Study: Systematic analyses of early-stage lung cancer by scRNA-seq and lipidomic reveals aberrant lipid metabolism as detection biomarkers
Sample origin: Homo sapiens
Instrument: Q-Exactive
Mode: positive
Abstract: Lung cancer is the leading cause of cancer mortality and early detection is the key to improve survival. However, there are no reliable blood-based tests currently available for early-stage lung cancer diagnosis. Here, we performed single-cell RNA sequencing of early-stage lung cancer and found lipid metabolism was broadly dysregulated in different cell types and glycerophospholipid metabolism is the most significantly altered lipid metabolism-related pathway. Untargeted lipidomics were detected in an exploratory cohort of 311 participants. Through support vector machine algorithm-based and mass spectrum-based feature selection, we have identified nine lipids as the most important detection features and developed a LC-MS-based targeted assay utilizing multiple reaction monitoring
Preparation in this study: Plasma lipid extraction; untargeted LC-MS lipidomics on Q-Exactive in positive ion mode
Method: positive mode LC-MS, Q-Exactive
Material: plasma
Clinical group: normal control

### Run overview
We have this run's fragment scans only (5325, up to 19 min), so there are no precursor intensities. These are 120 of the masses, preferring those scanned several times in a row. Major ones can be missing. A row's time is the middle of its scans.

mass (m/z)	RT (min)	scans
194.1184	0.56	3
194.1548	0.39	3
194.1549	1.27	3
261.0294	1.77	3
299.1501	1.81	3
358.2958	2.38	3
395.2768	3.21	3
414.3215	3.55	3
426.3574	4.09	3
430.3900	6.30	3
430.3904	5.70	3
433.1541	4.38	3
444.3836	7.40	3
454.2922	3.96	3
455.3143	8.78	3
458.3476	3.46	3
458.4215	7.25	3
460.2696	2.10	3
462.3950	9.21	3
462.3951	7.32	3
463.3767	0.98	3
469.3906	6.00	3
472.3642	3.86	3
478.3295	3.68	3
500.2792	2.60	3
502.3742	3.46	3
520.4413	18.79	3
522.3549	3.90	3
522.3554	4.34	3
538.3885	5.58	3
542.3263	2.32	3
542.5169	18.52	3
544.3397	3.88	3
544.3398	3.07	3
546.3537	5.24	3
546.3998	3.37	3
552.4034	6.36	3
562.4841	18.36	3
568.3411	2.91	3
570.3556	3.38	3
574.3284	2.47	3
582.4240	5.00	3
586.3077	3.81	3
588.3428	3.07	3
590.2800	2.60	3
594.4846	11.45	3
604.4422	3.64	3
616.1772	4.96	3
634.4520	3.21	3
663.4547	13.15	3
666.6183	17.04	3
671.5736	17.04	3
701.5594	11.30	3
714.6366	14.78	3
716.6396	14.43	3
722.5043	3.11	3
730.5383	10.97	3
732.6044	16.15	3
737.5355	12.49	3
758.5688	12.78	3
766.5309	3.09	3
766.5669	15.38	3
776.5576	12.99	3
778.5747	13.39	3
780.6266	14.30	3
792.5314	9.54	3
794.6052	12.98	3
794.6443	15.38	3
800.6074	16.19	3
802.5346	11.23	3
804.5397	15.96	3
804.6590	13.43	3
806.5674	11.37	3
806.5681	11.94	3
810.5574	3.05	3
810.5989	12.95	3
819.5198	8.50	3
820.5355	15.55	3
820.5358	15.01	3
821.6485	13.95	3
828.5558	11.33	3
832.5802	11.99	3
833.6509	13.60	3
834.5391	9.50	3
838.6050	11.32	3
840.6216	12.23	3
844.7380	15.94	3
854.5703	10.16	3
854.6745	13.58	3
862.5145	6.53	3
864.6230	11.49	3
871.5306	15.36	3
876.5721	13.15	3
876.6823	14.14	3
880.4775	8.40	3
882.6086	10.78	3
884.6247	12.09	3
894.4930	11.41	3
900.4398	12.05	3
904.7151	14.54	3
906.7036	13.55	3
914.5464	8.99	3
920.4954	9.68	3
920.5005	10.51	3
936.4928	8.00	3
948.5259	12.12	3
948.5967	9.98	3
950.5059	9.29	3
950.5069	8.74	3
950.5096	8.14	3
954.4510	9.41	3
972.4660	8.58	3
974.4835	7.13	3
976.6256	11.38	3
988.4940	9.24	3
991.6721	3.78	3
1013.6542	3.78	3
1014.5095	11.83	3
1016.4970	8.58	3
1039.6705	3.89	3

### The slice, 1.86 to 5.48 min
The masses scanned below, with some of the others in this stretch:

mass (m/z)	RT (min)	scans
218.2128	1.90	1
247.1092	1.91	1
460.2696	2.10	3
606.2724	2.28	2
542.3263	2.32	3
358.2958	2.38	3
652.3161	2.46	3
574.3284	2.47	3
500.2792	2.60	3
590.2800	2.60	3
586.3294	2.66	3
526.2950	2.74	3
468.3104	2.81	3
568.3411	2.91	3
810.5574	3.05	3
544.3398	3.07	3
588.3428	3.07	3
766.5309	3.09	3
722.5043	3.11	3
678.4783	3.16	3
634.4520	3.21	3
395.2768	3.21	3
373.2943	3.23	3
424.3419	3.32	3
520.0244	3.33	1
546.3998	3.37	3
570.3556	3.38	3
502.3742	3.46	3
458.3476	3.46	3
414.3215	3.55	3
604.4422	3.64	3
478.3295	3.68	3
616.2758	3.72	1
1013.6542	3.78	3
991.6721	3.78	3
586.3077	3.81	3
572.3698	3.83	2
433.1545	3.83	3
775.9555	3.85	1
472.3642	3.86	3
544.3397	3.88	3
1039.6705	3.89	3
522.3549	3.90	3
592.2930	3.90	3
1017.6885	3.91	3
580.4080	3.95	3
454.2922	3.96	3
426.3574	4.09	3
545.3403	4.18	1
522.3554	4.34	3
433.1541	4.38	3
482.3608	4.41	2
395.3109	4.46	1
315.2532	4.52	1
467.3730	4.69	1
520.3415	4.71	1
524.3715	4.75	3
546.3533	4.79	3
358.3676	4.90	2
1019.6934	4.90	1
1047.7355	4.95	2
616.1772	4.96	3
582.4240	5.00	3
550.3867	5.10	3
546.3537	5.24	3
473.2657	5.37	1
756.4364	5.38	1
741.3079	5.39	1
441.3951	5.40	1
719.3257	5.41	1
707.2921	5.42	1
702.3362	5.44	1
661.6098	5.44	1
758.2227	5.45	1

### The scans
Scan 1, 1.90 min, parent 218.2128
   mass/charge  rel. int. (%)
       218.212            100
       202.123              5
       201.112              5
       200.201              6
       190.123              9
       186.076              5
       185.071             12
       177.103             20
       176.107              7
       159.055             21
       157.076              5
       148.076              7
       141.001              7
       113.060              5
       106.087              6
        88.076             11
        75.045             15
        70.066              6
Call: Ion C12H28NO2+, likely [M+H]+ of C12H27NO2; structure open.

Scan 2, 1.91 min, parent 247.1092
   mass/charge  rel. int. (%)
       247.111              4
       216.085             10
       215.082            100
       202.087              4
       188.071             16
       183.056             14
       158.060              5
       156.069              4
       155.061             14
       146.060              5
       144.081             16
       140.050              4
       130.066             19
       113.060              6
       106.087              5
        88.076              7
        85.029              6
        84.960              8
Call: Ion C13H15N2O3+, likely [M+H]+ of C13H14N2O3; structure open. Estimated probability 0.74.
Assigned peaks: 247.111: C13H15N2O3+ precursor; 215.082: C12H11N2O2+ loss of CH4O; 188.071: C11H10NO2+ loss of C2H5NO; 183.056: C11H7N2O+; 158.060: C10H8NO+ loss of C3H7NO2; 155.061: C10H7N2+ loss of C3H8O3; 146.060: C9H8NO+ loss of C4H7NO2; 144.081: C10H10N+ loss of C3H5NO3; 140.050: C10H6N+ loss of C3H9NO3; 130.066: C9H8N+ loss of C4H7NO3; 113.060: C6H9O2+ loss of C7H6N2O; 88.076: C4H10NO+ loss of C9H5NO2; 85.029: C4H5O2+ loss of C9H10N2O

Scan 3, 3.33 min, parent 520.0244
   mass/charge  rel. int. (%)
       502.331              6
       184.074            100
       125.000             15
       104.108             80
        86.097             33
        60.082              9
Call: Low-mass fragments fit 104.108 C5H14NO+, 86.097 C5H12N+, 60.082 C3H10N+. Commonly read as 104.108 (choline), though other structures fit. No formula scored well. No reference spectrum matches.

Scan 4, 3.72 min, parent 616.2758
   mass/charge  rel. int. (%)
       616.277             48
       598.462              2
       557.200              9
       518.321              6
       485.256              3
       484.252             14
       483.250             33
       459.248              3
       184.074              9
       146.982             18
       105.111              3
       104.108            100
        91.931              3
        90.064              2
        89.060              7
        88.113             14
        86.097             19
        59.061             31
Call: Low-mass fragments fit 104.108 C5H14NO+, 89.060 C4H9O2+, 88.113 C5H14N+, 86.097 C5H12N+, 59.061 C2H7N2+. Commonly read as 104.108 (choline), though other structures fit. No formula scored well. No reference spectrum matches.

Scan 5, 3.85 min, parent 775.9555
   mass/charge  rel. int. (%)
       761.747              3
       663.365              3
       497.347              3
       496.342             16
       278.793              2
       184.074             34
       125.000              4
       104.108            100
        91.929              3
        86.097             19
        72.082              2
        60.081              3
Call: Low-mass fragments fit 104.108 C5H14NO+, 86.097 C5H12N+. Commonly read as 104.108 (choline), though other structures fit. No formula scored well. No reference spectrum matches.

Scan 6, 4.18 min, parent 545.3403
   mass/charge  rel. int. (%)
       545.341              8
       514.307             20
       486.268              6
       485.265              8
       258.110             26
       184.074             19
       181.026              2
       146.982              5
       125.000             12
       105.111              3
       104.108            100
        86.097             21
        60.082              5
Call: Low-mass fragments fit 104.108 C5H14NO+, 86.097 C5H12N+. Commonly read as 104.108 (choline), though other structures fit. No formula scored well. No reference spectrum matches.

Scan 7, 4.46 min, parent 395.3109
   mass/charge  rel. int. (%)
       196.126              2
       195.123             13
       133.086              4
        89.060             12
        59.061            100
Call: The ion is C19H43N2O6+. This ion alone may not settle the call. Estimated probability 0.91.
Assigned peaks: 195.123: C8H19O5+; 89.060: C4H9O2+; 59.061: C2H7N2+

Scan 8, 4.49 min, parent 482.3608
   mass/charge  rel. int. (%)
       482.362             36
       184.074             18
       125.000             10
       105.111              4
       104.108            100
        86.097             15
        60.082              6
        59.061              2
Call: Lipid LPC O-16:0 (C24H52NO6P, [M+H]+), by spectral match. Branching and the place of the chain on the backbone are not determined.
Assigned peaks: 482.362: C24H53NO6P+ precursor; 125.000: C2H6O4P+; 104.108: C5H14NO+; 86.097: C5H12N+; 60.082: C3H10N+

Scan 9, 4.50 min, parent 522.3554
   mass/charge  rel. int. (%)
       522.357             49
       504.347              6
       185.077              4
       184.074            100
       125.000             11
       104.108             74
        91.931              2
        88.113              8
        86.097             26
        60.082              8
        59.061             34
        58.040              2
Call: Level 3: LPC 18:1 | C26H52NO7P | [M+H]+.
Assigned peaks: 522.357: C26H53NO7P+ precursor; 504.347: C26H51NO6P+ loss of H2O; 125.000: C2H6O4P+; 104.108: C5H14NO+; 88.113: C5H14N+; 86.097: C5H12N+; 60.082: C3H10N+

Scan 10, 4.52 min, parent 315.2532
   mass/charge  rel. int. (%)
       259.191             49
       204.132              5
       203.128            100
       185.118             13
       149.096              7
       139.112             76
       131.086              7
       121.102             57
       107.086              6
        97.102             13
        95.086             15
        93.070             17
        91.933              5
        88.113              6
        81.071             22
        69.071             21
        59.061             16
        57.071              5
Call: [M+H]+, C18H34O4, CCCCOC(=O)CCCCCCCCC(=O)OCCCC, Dibutyl sebacate [level 2].
Assigned peaks: 259.191: C14H27O4+ loss of C4H8; 203.128: C10H19O4+ loss of C8H16; 185.118: C10H17O3+ loss of C8H18O; 149.096: C10H13O+; 139.112: C9H15O+ loss of C9H20O3; 131.086: C10H11+; 121.102: C9H13+; 107.086: C8H11+; 97.102: C7H13+; 95.086: C7H11+; 93.070: C7H9+; 81.071: C6H9+; 69.071: C5H9+; 57.071: C4H9+

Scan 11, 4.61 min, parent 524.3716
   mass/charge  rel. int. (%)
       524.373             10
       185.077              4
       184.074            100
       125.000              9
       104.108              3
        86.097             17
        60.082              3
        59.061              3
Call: Fragments are those of a lysophosphatidylcholine. Mass fits LPC 18:0, C26H54NO7P, as [M+H]+. Branching and the place of the chain on the backbone are not determined.
Assigned peaks: 524.373: C26H55NO7P+ precursor; 125.000: C2H6O4P+; 86.097: C5H12N+

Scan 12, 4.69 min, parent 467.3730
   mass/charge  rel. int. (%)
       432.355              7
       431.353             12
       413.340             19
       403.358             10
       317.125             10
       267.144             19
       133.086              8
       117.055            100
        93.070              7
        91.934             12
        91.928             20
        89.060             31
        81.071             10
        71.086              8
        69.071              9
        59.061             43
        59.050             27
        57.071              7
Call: Precursor loses 2 H2O to 431.353, CH2O2 + H2O to 403.358. Low-mass fragments fit 117.055 C5H9O3+, 93.070 C7H9+, 89.060 C4H9O2+, 81.071 C6H9+, 71.086 C5H11+, 69.071 C5H9+, 59.061 C2H7N2+, 59.050 C3H7O+, 57.071 C4H9+. Commonly read as 89.060 (polyethylene glycol unit), though other structures fit. No formula scored well. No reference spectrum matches.

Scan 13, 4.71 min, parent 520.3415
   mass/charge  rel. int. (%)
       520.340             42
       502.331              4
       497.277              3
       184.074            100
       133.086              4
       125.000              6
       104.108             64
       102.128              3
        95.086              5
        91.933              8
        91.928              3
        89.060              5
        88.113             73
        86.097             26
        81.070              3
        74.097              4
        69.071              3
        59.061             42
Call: Lipid: LPC 18:2 (C26H50NO7P, [M+H]+). The chain is known only by its carbons and double bonds.
Assigned peaks: 520.340: C26H51NO7P+ precursor; 502.331: C26H49NO6P+ loss of H2O; 125.000: C2H6O4P+; 104.108: C5H14NO+; 95.086: C7H11+; 88.113: C5H14N+; 86.097: C5H12N+

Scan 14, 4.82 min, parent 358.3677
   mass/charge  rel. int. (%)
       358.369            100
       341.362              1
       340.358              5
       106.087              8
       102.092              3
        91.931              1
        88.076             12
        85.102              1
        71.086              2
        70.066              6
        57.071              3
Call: The ion is C22H48NO2+. Estimated probability 1.00.
Assigned peaks: 358.369: C22H48NO2+ precursor; 340.358: C22H46NO+ loss of H2O; 85.102: C6H13+; 71.086: C5H11+; 57.071: C4H9+

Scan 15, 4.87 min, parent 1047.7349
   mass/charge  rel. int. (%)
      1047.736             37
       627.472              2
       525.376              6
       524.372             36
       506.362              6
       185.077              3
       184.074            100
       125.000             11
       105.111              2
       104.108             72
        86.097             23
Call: The ion is C52H109N2O14P2+. Estimated probability 0.99.
Assigned peaks: 1047.736: C52H109N2O14P2+ precursor; 104.108: C5H14NO+; 86.097: C5H12N+

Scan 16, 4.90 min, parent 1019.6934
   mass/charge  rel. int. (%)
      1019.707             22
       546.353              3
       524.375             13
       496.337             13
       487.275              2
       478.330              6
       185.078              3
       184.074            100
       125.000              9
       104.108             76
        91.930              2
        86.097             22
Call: Low-mass fragments fit 104.108 C5H14NO+, 86.097 C5H12N+. Commonly read as 104.108 (choline), though other structures fit. No formula scored well. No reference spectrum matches.

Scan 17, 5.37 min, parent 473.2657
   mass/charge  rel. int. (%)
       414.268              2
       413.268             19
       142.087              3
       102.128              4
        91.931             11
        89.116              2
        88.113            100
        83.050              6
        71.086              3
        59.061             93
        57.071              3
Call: Low-mass fragments fit 88.113 C5H14N+, 59.061 C2H7N2+. Ranked ion formulas (unconfirmed): C26H37N2O6+ 0.17. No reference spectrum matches.

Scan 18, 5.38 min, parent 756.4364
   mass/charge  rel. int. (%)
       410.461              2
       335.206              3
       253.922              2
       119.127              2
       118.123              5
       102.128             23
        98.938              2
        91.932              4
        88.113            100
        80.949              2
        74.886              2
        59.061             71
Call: Low-mass fragments fit 118.123 C6H16NO+, 102.128 C6H16N+, 88.113 C5H14N+, 59.061 C2H7N2+. No formula scored well. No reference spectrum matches.

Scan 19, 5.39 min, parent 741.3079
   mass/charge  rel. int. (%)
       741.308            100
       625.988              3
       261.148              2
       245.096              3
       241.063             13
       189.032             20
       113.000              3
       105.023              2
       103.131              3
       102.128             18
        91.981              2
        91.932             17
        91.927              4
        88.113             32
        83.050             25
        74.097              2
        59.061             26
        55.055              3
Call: Low-mass fragments fit 102.128 C6H16N+, 88.113 C5H14N+, 74.097 C4H12N+, 59.061 C2H7N2+, 55.055 C4H7+. No formula scored well. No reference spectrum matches.

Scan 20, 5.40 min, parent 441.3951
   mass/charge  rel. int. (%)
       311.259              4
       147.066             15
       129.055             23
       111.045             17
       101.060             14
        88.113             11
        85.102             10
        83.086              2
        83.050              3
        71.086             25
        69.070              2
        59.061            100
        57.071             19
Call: Ion C27H53O4+, likely [M+H]+ of C27H52O4; structure open. Estimated probability 0.90.
Candidates for C27H52O4 [M+H]+, with the chance of each: CCCCCCCCCCCCCOC(=O)CCCCC(=O)OCCCCCCCC (in silico): 0.14; none of these: 0.86
Assigned peaks: 147.066: C6H11O4+; 129.055: C6H9O3+; 111.045: C6H7O2+; 101.060: C5H9O2+; 85.102: C6H13+; 71.086: C5H11+; 57.071: C4H9+

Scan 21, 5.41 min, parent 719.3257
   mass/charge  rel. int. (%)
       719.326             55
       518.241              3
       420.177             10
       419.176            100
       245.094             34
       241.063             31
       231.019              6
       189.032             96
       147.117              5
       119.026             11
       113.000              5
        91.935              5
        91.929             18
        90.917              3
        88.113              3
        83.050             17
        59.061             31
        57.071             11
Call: Low-mass fragments fit 59.061 C2H7N2+, 57.071 C4H9+. No formula scored well. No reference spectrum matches.

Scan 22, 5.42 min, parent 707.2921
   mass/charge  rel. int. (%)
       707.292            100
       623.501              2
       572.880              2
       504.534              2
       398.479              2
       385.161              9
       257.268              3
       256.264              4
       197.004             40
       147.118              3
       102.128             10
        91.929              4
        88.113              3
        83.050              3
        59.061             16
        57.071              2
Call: Low-mass fragments fit 147.118 C11H15+, 102.128 C6H16N+, 88.113 C5H14N+, 59.061 C2H7N2+, 57.071 C4H9+. No formula scored well. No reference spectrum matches.

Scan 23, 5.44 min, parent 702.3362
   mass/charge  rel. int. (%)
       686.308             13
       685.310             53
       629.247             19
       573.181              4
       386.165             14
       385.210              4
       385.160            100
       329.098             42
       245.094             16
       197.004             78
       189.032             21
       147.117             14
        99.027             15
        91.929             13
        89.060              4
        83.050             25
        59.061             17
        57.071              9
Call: Precursor loses NH3 to 685.310. Low-mass fragments fit 59.061 C2H7N2+, 57.071 C4H9+. No formula scored well. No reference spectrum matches.

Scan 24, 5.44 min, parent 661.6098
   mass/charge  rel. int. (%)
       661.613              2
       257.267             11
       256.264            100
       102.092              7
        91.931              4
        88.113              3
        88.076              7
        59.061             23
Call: Low-mass fragments fit 88.076 C4H10NO+, 59.061 C2H7N2+. Ranked ion formulas (unconfirmed): C38H81N2O6+ 0.11. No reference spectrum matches.

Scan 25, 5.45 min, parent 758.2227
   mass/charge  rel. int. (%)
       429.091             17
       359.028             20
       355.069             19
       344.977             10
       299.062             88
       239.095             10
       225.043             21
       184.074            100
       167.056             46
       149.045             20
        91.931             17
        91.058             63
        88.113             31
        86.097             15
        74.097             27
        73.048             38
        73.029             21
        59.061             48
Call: Likely siloxane background ion. Estimated probability 0.95.

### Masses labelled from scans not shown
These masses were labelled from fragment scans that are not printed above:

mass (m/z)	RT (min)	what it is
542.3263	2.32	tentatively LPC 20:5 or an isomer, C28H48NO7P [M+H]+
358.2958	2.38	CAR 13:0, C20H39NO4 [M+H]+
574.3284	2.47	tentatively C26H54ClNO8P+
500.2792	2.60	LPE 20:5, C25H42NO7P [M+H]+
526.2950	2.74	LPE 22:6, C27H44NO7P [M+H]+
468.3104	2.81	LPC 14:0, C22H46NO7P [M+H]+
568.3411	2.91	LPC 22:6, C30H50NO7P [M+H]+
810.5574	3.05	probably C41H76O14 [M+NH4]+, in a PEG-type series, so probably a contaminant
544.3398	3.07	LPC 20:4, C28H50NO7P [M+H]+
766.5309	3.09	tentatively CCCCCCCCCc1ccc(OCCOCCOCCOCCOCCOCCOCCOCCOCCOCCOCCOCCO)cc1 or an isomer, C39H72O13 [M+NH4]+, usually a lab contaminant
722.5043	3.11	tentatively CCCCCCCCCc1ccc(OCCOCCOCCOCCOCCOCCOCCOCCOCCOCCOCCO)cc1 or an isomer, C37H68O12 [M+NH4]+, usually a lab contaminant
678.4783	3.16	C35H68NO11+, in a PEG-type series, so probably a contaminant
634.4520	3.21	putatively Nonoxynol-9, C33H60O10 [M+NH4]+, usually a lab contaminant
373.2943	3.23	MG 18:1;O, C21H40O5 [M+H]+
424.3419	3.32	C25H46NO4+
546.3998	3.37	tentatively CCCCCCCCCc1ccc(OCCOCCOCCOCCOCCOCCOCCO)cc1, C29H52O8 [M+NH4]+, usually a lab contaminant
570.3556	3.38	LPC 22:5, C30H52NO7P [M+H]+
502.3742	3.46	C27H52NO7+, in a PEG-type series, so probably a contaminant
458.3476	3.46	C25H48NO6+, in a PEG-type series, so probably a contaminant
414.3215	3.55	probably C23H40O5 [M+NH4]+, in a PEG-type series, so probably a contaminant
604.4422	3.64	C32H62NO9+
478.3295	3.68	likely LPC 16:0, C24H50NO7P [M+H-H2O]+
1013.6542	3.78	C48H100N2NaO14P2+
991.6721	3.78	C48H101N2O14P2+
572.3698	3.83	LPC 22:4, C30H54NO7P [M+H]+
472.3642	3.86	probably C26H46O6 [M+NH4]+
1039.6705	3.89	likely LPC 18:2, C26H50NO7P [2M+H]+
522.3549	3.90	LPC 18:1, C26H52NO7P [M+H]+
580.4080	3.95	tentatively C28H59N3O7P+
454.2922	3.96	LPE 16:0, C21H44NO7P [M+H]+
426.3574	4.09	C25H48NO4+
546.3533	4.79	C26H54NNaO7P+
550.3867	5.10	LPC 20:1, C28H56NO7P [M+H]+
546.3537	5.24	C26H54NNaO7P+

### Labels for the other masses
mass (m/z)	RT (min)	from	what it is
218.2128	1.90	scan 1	probably C12H27NO2 [M+H]+
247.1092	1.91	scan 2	probably C13H14N2O3 [M+H]+
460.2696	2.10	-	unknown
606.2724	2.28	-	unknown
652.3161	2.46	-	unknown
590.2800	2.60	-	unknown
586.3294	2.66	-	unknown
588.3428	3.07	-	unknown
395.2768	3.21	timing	probably [M+Na]+ of the molecule that gives 373.2943 (MG 18:1;O)
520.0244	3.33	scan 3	unknown
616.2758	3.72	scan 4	unknown
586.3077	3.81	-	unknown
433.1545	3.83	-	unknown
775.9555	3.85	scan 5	unknown
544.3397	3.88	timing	probably [M+Na]+ of the molecule that gives 522.3549 (LPC 18:1)
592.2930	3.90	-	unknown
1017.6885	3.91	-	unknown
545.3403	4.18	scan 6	unknown
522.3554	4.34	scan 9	LPC 18:1, C26H52NO7P [M+H]+
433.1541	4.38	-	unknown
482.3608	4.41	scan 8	putatively LPC O-16:0, C24H52NO6P [M+H]+
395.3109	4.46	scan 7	probably C19H43N2O6+
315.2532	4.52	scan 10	putatively Dibutyl sebacate, C18H34O4 [M+H]+, usually a lab contaminant
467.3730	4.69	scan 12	unknown
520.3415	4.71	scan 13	LPC 18:2, C26H50NO7P [M+H]+
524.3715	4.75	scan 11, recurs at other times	LPC 18:0, C26H54NO7P [M+H]+ (perhaps background, or a peak's tail)
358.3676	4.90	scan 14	C22H48NO2+
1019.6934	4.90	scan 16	unknown
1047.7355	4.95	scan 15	C52H109N2O14P2+
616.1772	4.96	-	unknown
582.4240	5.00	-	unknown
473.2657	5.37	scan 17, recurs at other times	unknown (perhaps background, or a peak's tail)
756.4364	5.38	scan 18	unknown
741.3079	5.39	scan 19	unknown
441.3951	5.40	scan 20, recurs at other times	probably C27H52O4 [M+H]+ (perhaps background, or a peak's tail)
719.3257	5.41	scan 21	unknown
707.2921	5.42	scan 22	unknown
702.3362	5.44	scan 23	unknown
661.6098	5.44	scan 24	unknown
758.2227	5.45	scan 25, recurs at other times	probably a siloxane background ion (perhaps background, or a peak's tail)

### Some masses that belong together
- At 3.23 min, 2 masses probably come from one molecule, MG 18:1;O (C21H40O5): 373.2943 [M+H]+ and 395.2768 [M+Na]+.
- At 3.90 min, 2 masses probably come from one molecule, LPC 18:1 (C26H52NO7P): 522.3549 [M+H]+ and 544.3397 [M+Na]+.